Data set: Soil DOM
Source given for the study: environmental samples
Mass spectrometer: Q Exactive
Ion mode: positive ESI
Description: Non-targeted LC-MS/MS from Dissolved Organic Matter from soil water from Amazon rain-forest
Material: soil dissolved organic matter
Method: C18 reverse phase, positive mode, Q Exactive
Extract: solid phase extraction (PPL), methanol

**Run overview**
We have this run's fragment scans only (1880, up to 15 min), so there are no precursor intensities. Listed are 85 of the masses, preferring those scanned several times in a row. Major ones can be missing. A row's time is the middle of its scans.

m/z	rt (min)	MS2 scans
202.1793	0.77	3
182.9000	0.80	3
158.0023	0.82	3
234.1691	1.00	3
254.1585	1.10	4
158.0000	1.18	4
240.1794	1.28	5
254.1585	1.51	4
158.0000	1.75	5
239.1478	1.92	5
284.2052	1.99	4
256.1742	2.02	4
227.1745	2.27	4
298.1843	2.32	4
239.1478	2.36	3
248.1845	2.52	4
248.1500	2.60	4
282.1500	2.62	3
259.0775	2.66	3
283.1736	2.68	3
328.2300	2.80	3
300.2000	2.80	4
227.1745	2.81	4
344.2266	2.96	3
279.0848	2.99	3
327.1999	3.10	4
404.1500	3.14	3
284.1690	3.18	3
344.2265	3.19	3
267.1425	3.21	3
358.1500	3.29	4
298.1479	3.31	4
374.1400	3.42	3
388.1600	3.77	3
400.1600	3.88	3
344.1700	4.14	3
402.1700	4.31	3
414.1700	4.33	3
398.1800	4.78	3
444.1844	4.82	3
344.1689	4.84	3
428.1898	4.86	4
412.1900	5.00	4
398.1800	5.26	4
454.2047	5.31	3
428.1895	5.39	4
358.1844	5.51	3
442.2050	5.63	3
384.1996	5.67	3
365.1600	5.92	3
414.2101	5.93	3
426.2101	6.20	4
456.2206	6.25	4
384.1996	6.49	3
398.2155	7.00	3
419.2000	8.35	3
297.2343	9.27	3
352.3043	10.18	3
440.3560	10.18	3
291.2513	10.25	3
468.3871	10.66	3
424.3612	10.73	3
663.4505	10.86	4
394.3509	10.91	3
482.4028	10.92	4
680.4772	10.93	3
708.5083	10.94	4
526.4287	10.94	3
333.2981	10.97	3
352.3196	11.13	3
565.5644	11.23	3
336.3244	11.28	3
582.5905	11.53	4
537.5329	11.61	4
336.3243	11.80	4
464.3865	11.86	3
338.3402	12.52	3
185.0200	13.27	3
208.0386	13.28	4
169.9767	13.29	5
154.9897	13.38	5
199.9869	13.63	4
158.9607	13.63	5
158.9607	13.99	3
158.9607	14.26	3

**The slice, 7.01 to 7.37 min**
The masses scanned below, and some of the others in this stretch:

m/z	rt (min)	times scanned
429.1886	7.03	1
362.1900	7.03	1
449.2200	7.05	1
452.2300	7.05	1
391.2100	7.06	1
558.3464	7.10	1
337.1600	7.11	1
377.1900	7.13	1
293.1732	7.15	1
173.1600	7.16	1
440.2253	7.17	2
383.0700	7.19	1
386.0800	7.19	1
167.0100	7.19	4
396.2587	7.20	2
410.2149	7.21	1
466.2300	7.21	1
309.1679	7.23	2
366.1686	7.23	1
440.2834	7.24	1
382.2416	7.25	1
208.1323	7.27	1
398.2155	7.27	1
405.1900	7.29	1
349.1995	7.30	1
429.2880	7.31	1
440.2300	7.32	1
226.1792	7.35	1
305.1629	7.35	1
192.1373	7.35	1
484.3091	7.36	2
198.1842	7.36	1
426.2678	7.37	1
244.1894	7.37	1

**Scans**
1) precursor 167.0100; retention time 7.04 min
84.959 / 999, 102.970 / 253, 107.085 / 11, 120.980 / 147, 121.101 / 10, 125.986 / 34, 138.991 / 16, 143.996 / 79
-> Likely calcium adduct ion: CaC3H8N2O2Na+. Confidence 0.86.

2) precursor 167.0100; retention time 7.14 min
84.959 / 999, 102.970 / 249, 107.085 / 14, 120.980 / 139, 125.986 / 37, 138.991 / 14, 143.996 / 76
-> Likely calcium adduct ion: CaC3H8N2O2Na+. Confidence 0.86.

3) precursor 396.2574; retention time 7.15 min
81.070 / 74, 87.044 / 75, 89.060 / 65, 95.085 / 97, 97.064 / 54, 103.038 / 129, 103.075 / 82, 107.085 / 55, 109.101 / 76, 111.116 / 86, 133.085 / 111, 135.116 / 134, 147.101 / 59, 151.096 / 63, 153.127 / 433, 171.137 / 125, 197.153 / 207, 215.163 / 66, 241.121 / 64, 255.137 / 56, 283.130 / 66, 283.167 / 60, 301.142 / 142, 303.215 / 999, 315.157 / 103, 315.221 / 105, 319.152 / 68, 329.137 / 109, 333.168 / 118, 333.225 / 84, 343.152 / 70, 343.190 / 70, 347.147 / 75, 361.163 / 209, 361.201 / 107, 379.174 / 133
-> Candidate ion formulas, none certain: C18H38NO8+ 0.31. By mass alone: 171.137 C10H19O2+, 153.127 C10H17O+, 151.096 C6H15O4+, 147.101 C7H15O3+, 135.116 C10H15+, 133.085 C6H13O3+, 111.116 C8H15+, 109.101 C8H13+, 107.085 C8H11+, 103.075 C5H11O2+, 103.038 C4H7O3+, 97.064 C6H9O+, 95.085 C7H11+, 89.060 C4H9O2+, 87.044 C4H7O2+, 81.070 C6H9+.

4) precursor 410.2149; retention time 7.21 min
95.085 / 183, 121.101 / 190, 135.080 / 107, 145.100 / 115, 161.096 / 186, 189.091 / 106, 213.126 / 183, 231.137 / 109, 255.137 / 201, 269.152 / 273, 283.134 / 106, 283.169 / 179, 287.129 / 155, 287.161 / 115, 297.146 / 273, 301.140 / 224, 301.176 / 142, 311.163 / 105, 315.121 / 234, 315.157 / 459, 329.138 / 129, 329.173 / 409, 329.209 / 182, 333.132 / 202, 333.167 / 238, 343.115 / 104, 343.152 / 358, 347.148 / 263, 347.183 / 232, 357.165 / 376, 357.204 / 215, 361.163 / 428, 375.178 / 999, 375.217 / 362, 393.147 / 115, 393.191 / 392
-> Likely formula C21H28O7 ([M+NH4]+, ion C21H32NO7+). Confidence 0.94.
Peaks:
- m/z 375.178 C21H27O6+ (loss of H2O + NH3)
- m/z 361.163 C20H25O6+
- m/z 347.183 C20H27O5+ (loss of CH5NO2)
- m/z 347.148 C19H23O6+
- m/z 343.152 C20H23O5+
- m/z 333.167 C19H25O5+ (loss of C2H7NO2)
- m/z 333.132 C18H21O6+
- m/z 329.173 C20H25O4+
- m/z 329.138 C19H21O5+
- m/z 315.157 C19H23O4+
- m/z 315.121 C18H19O5+
- m/z 311.163 C20H23O3+
- m/z 283.169 C19H23O2+
- m/z 269.152 C18H21O2+
- m/z 231.137 C15H19O2+
- m/z 213.126 C15H17O+
- m/z 189.091 C12H13O2+
- m/z 161.096 C11H13O+
- m/z 145.100 C11H13+
- m/z 135.080 C9H11O+
- m/z 121.101 C9H13+
- m/z 95.085 C7H11+

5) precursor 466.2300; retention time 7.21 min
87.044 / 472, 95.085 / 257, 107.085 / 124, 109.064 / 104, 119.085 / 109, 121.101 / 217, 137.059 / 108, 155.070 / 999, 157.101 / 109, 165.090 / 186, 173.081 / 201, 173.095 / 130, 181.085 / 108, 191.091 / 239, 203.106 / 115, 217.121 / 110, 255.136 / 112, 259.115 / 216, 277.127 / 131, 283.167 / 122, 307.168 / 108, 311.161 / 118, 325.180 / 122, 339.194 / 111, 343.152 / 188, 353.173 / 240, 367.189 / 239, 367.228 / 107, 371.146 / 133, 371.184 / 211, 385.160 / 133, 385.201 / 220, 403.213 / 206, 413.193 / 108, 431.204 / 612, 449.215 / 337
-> By mass alone: 157.101 C12H13+, 155.070 C8H11O3+, 121.101 C9H13+, 119.085 C9H11+, 109.064 C7H9O+, 107.085 C8H11+, 95.085 C7H11+, 87.044 C4H7O2+.

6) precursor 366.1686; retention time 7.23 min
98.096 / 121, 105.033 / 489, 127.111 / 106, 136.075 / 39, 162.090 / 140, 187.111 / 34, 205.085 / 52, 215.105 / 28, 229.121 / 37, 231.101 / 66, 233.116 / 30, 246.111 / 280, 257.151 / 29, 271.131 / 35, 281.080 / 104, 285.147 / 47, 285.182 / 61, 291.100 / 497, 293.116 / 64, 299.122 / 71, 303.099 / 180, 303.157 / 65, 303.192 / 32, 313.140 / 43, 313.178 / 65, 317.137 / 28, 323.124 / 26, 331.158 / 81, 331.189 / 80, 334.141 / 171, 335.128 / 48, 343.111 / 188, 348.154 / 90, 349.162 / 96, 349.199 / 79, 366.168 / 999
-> Reads as metal adduct ion. Confidence 0.64.

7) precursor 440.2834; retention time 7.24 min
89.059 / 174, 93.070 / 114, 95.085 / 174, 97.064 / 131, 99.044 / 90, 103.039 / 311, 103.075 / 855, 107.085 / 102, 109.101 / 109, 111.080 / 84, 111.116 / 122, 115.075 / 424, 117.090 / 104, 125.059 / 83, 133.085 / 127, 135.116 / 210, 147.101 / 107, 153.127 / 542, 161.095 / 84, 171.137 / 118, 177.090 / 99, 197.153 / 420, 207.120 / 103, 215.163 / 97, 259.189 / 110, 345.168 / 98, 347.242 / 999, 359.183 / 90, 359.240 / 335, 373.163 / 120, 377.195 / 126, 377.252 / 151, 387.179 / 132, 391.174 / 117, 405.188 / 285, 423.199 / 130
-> Likely formula C20H38O9 ([M+NH4]+, ion C20H42NO9+). Confidence 0.91.
Peaks:
- m/z 377.252 C19H37O7+ (loss of CH5NO2)
- m/z 359.240 C19H35O6+
- m/z 347.242 C18H35O6+ (loss of C2H7NO3)
- m/z 259.189 C14H27O4+
- m/z 215.163 C12H23O3+
- m/z 197.153 C12H21O2+
- m/z 177.090 C11H13O2+
- m/z 171.137 C10H19O2+
- m/z 161.095 C11H13O+
- m/z 153.127 C10H17O+
- m/z 147.101 C7H15O3+
- m/z 135.116 C10H15+
- m/z 133.085 C6H13O3+
- m/z 125.059 C7H9O2+
- m/z 117.090 C6H13O2+
- m/z 115.075 C6H11O2+
- m/z 111.116 C8H15+
- m/z 111.080 C7H11O+
- m/z 109.101 C8H13+
- m/z 107.085 C8H11+
- m/z 103.075 C5H11O2+
- m/z 103.039 C4H7O3+
- m/z 99.044 C5H7O2+
- m/z 97.064 C6H9O+
- m/z 95.085 C7H11+
- m/z 93.070 C7H9+
- m/z 89.059 C4H9O2+

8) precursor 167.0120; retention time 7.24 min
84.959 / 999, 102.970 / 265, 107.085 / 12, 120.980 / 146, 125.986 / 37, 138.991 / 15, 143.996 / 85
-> Reads as inorganic or metal-containing ion. Confidence 0.80.

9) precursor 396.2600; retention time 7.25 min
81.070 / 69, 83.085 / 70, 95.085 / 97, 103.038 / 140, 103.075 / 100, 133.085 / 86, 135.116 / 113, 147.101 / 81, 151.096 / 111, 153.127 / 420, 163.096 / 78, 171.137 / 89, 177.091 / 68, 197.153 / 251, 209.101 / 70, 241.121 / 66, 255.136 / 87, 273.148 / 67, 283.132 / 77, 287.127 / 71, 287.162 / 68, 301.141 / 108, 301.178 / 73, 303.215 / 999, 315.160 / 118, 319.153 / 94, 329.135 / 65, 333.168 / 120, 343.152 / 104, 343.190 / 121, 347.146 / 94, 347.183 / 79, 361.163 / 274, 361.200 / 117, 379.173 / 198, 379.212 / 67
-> By mass alone: 171.137 C10H19O2+, 163.096 C7H15O4+, 153.127 C10H17O+, 151.096 C6H15O4+, 147.101 C7H15O3+, 135.116 C10H15+, 133.085 C6H13O3+, 103.075 C5H11O2+, 103.038 C4H7O3+, 95.085 C7H11+, 83.085 C6H11+, 81.070 C6H9+.

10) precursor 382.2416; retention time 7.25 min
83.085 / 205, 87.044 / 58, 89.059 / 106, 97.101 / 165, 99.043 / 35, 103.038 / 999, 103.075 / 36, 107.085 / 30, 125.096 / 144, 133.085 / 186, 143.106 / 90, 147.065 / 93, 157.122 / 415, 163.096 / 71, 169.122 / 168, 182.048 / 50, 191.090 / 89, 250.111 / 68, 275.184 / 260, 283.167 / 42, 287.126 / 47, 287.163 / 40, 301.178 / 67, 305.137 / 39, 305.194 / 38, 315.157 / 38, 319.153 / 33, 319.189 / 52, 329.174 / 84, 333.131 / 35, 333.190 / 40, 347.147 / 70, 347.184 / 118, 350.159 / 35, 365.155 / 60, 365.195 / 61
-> Tentative composition C17H36NO8+. Confidence 0.57.
Peaks:
- m/z 275.184 C14H27O5+
- m/z 191.090 C8H15O5+
- m/z 169.122 C10H17O2+
- m/z 163.096 C7H15O4+
- m/z 157.122 C9H17O2+
- m/z 147.065 C6H11O4+
- m/z 143.106 C8H15O2+
- m/z 133.085 C6H13O3+
- m/z 125.096 C8H13O+
- m/z 103.038 C4H7O3+
- m/z 97.101 C7H13+
- m/z 89.059 C4H9O2+
- m/z 87.044 C4H7O2+
- m/z 83.085 C6H11+

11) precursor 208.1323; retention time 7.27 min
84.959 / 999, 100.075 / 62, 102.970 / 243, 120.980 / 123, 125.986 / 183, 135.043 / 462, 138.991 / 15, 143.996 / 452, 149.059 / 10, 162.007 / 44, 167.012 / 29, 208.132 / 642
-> Tentative composition C12H18NO2+. The call may need more than this one scan. Some main peaks are unassigned, so the spectrum may be mixed.

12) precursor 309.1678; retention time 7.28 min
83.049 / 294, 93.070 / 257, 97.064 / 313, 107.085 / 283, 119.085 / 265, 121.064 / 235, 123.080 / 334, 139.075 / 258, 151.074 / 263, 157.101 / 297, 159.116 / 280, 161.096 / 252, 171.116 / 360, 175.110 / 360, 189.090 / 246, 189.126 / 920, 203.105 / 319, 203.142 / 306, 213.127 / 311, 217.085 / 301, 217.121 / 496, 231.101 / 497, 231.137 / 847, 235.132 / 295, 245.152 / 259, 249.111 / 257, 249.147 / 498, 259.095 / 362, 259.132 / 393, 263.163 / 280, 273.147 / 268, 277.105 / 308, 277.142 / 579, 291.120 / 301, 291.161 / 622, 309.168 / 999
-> The ion is C17H25O5+. Confidence 1.00.
Peaks:
- m/z 309.168 C17H25O5+ precursor
- m/z 277.142 C16H21O4+ (loss of CH4O)
- m/z 273.147 C17H21O3+ (loss of 2 H2O)
- m/z 263.163 C16H23O3+ (loss of CH2O2)
- m/z 259.132 C16H19O3+
- m/z 249.147 C15H21O3+ (loss of C2H4O2)
- m/z 249.111 C14H17O4+ (loss of C3H8O)
- m/z 245.152 C16H21O2+ (loss of CH2O2 + H2O)
- m/z 235.132 C14H19O3+ (loss of C3H6O2)
- m/z 231.137 C15H19O2+ (loss of C2H6O3)
- m/z 231.101 C14H15O3+
- m/z 217.121 C14H17O2+ (loss of C3H8O3)
- m/z 213.127 C15H17O+
- m/z 203.142 C14H19O+
- m/z 189.126 C13H17O+
- m/z 189.090 C12H13O2+
- m/z 175.110 C12H15O+
- m/z 171.116 C13H15+
- m/z 161.096 C11H13O+
- m/z 159.116 C12H15+
- m/z 157.101 C12H13+
- m/z 151.074 C9H11O2+
- m/z 139.075 C8H11O2+
- m/z 123.080 C8H11O+
- m/z 121.064 C8H9O+
- m/z 119.085 C9H11+
- m/z 107.085 C8H11+
- m/z 97.064 C6H9O+
- m/z 93.070 C7H9+
- m/z 83.049 C5H7O+

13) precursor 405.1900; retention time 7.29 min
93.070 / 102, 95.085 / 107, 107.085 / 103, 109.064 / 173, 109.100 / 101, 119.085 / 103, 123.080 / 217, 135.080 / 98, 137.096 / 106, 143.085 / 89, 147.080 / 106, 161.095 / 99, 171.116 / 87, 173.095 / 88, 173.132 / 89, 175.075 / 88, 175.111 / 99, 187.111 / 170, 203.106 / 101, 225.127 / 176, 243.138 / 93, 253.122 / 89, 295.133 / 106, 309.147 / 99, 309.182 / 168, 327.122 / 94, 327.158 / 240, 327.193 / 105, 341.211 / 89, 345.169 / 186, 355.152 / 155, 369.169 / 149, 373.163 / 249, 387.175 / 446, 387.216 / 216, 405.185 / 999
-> Neutral losses: 2 H2O to 369.169, C2H4O2 to 345.169, C6H10O5 to 243.138, C6H12O6 to 225.127. By mass alone: 173.132 C13H17+, 171.116 C13H15+, 143.085 C11H11+, 137.096 C9H13O+, 135.080 C9H11O+, 123.080 C8H11O+, 119.085 C9H11+, 109.100 C8H13+, 109.064 C7H9O+, 107.085 C8H11+, 95.085 C7H11+, 93.070 C7H9+.

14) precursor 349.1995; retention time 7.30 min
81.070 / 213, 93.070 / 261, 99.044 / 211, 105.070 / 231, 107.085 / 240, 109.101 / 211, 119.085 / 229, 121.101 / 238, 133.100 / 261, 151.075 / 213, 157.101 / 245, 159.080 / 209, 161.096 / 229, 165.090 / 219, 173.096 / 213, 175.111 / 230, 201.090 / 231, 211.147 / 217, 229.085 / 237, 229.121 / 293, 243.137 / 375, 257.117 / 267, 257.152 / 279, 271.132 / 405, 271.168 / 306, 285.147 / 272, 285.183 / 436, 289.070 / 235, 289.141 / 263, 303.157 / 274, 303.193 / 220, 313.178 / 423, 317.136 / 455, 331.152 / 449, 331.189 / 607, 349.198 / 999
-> Likely formula C20H28O5 ([M+H]+, ion C20H29O5+). Confidence 0.83.
Peaks:
- m/z 349.198 C20H29O5+ precursor
- m/z 331.189 C20H27O4+ (loss of H2O)
- m/z 313.178 C20H25O3+ (loss of 2 H2O)
- m/z 303.157 C18H23O4+ (loss of C2H6O)
- m/z 289.141 C17H21O4+ (loss of C3H8O)
- m/z 285.183 C19H25O2+ (loss of CH2O2 + H2O)
- m/z 285.147 C18H21O3+
- m/z 271.168 C18H23O2+ (loss of C2H6O3)
- m/z 271.132 C17H19O3+
- m/z 257.152 C17H21O2+ (loss of C3H8O3)
- m/z 243.137 C16H19O2+
- m/z 229.121 C15H17O2+
- m/z 211.147 C16H19+
- m/z 201.090 C13H13O2+
- m/z 175.111 C12H15O+
- m/z 173.096 C12H13O+
- m/z 165.090 C10H13O2+
- m/z 161.096 C11H13O+
- m/z 159.080 C11H11O+
- m/z 157.101 C12H13+
- m/z 151.075 C9H11O2+
- m/z 133.100 C10H13+
- m/z 121.101 C9H13+
- m/z 119.085 C9H11+
- m/z 109.101 C8H13+
- m/z 107.085 C8H11+
- m/z 105.070 C8H9+
- m/z 99.044 C5H7O2+
- m/z 93.070 C7H9+
- m/z 81.070 C6H9+

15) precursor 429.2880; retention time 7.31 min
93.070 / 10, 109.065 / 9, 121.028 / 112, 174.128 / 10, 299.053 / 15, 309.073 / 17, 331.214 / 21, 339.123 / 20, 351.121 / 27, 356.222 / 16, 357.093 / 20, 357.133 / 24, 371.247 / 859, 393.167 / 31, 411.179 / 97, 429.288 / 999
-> Candidate ion formulas, none certain: C29H37N2O+ 0.52. If right, neutral C29H36N2O, [M+H]+.

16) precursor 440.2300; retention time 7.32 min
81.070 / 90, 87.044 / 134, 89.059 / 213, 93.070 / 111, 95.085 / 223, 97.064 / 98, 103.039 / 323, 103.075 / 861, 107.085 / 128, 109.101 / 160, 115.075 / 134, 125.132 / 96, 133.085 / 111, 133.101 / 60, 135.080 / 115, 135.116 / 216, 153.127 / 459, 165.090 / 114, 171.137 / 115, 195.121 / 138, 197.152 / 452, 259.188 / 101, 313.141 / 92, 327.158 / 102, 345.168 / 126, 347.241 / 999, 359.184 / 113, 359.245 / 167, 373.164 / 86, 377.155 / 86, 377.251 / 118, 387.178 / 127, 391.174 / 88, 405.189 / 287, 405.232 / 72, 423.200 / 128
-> Candidate ion formulas, none certain: C19H38NO8S+ 0.11. By mass alone: 171.137 C10H19O2+, 153.127 C10H17O+, 135.116 C10H15+, 135.080 C9H11O+, 133.101 C10H13+, 133.085 C6H13O3+, 125.132 C9H17+, 115.075 C6H11O2+, 109.101 C8H13+, 107.085 C8H11+, 103.075 C5H11O2+, 103.039 C4H7O3+, 97.064 C6H9O+, 95.085 C7H11+, 93.070 C7H9+, 89.059 C4H9O2+, 87.044 C4H7O2+, 81.070 C6H9+. Often a marker: 89.059 (polyethylene glycol unit); isomers are possible.

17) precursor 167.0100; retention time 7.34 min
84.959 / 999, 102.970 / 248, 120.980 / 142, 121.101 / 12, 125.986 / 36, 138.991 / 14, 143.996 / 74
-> Likely calcium adduct ion: CaC3H8N2O2Na+. Confidence 0.86.

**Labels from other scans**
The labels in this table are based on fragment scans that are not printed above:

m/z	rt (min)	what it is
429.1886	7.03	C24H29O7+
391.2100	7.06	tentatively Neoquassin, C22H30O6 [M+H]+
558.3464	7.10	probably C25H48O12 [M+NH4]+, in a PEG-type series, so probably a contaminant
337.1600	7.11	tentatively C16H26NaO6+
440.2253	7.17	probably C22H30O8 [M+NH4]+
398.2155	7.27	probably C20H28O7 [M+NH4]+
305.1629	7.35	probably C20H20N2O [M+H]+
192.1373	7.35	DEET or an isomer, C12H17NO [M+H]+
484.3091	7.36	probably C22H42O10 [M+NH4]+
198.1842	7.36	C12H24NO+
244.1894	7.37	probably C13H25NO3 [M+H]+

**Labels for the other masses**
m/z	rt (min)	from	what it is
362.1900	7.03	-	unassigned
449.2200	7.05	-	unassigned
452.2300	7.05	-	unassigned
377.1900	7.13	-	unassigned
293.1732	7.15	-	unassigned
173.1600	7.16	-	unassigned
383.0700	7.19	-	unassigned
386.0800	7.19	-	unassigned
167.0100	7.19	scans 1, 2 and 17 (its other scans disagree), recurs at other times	probably a calcium adduct ion (perhaps background, or a peak's tail)
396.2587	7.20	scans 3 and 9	unassigned
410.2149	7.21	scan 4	probably C21H28O7 [M+NH4]+
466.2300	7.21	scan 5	unassigned
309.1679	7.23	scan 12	C17H25O5+
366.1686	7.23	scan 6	probably a metal adduct ion
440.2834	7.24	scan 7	probably C20H38O9 [M+NH4]+
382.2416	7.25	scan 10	tentatively C17H36NO8+, in a PEG-type series, so probably a contaminant
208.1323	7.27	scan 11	tentatively C12H18NO2+ (the spectrum may be mixed)
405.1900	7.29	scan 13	unassigned
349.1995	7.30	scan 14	probably C20H28O5 [M+H]+
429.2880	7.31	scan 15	unassigned
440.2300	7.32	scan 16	unassigned
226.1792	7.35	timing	probably [M+H-H2O]+ of the molecule that gives 244.1894 (C13H25NO3)
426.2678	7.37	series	likely an ethoxylated polymer, in a series 44.026 Da apart in neutral mass

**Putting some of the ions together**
- At 7.37 min, 2 masses probably come from one molecule, C13H25NO3: 244.1894 [M+H]+ and 226.1792 [M+H-H2O]+.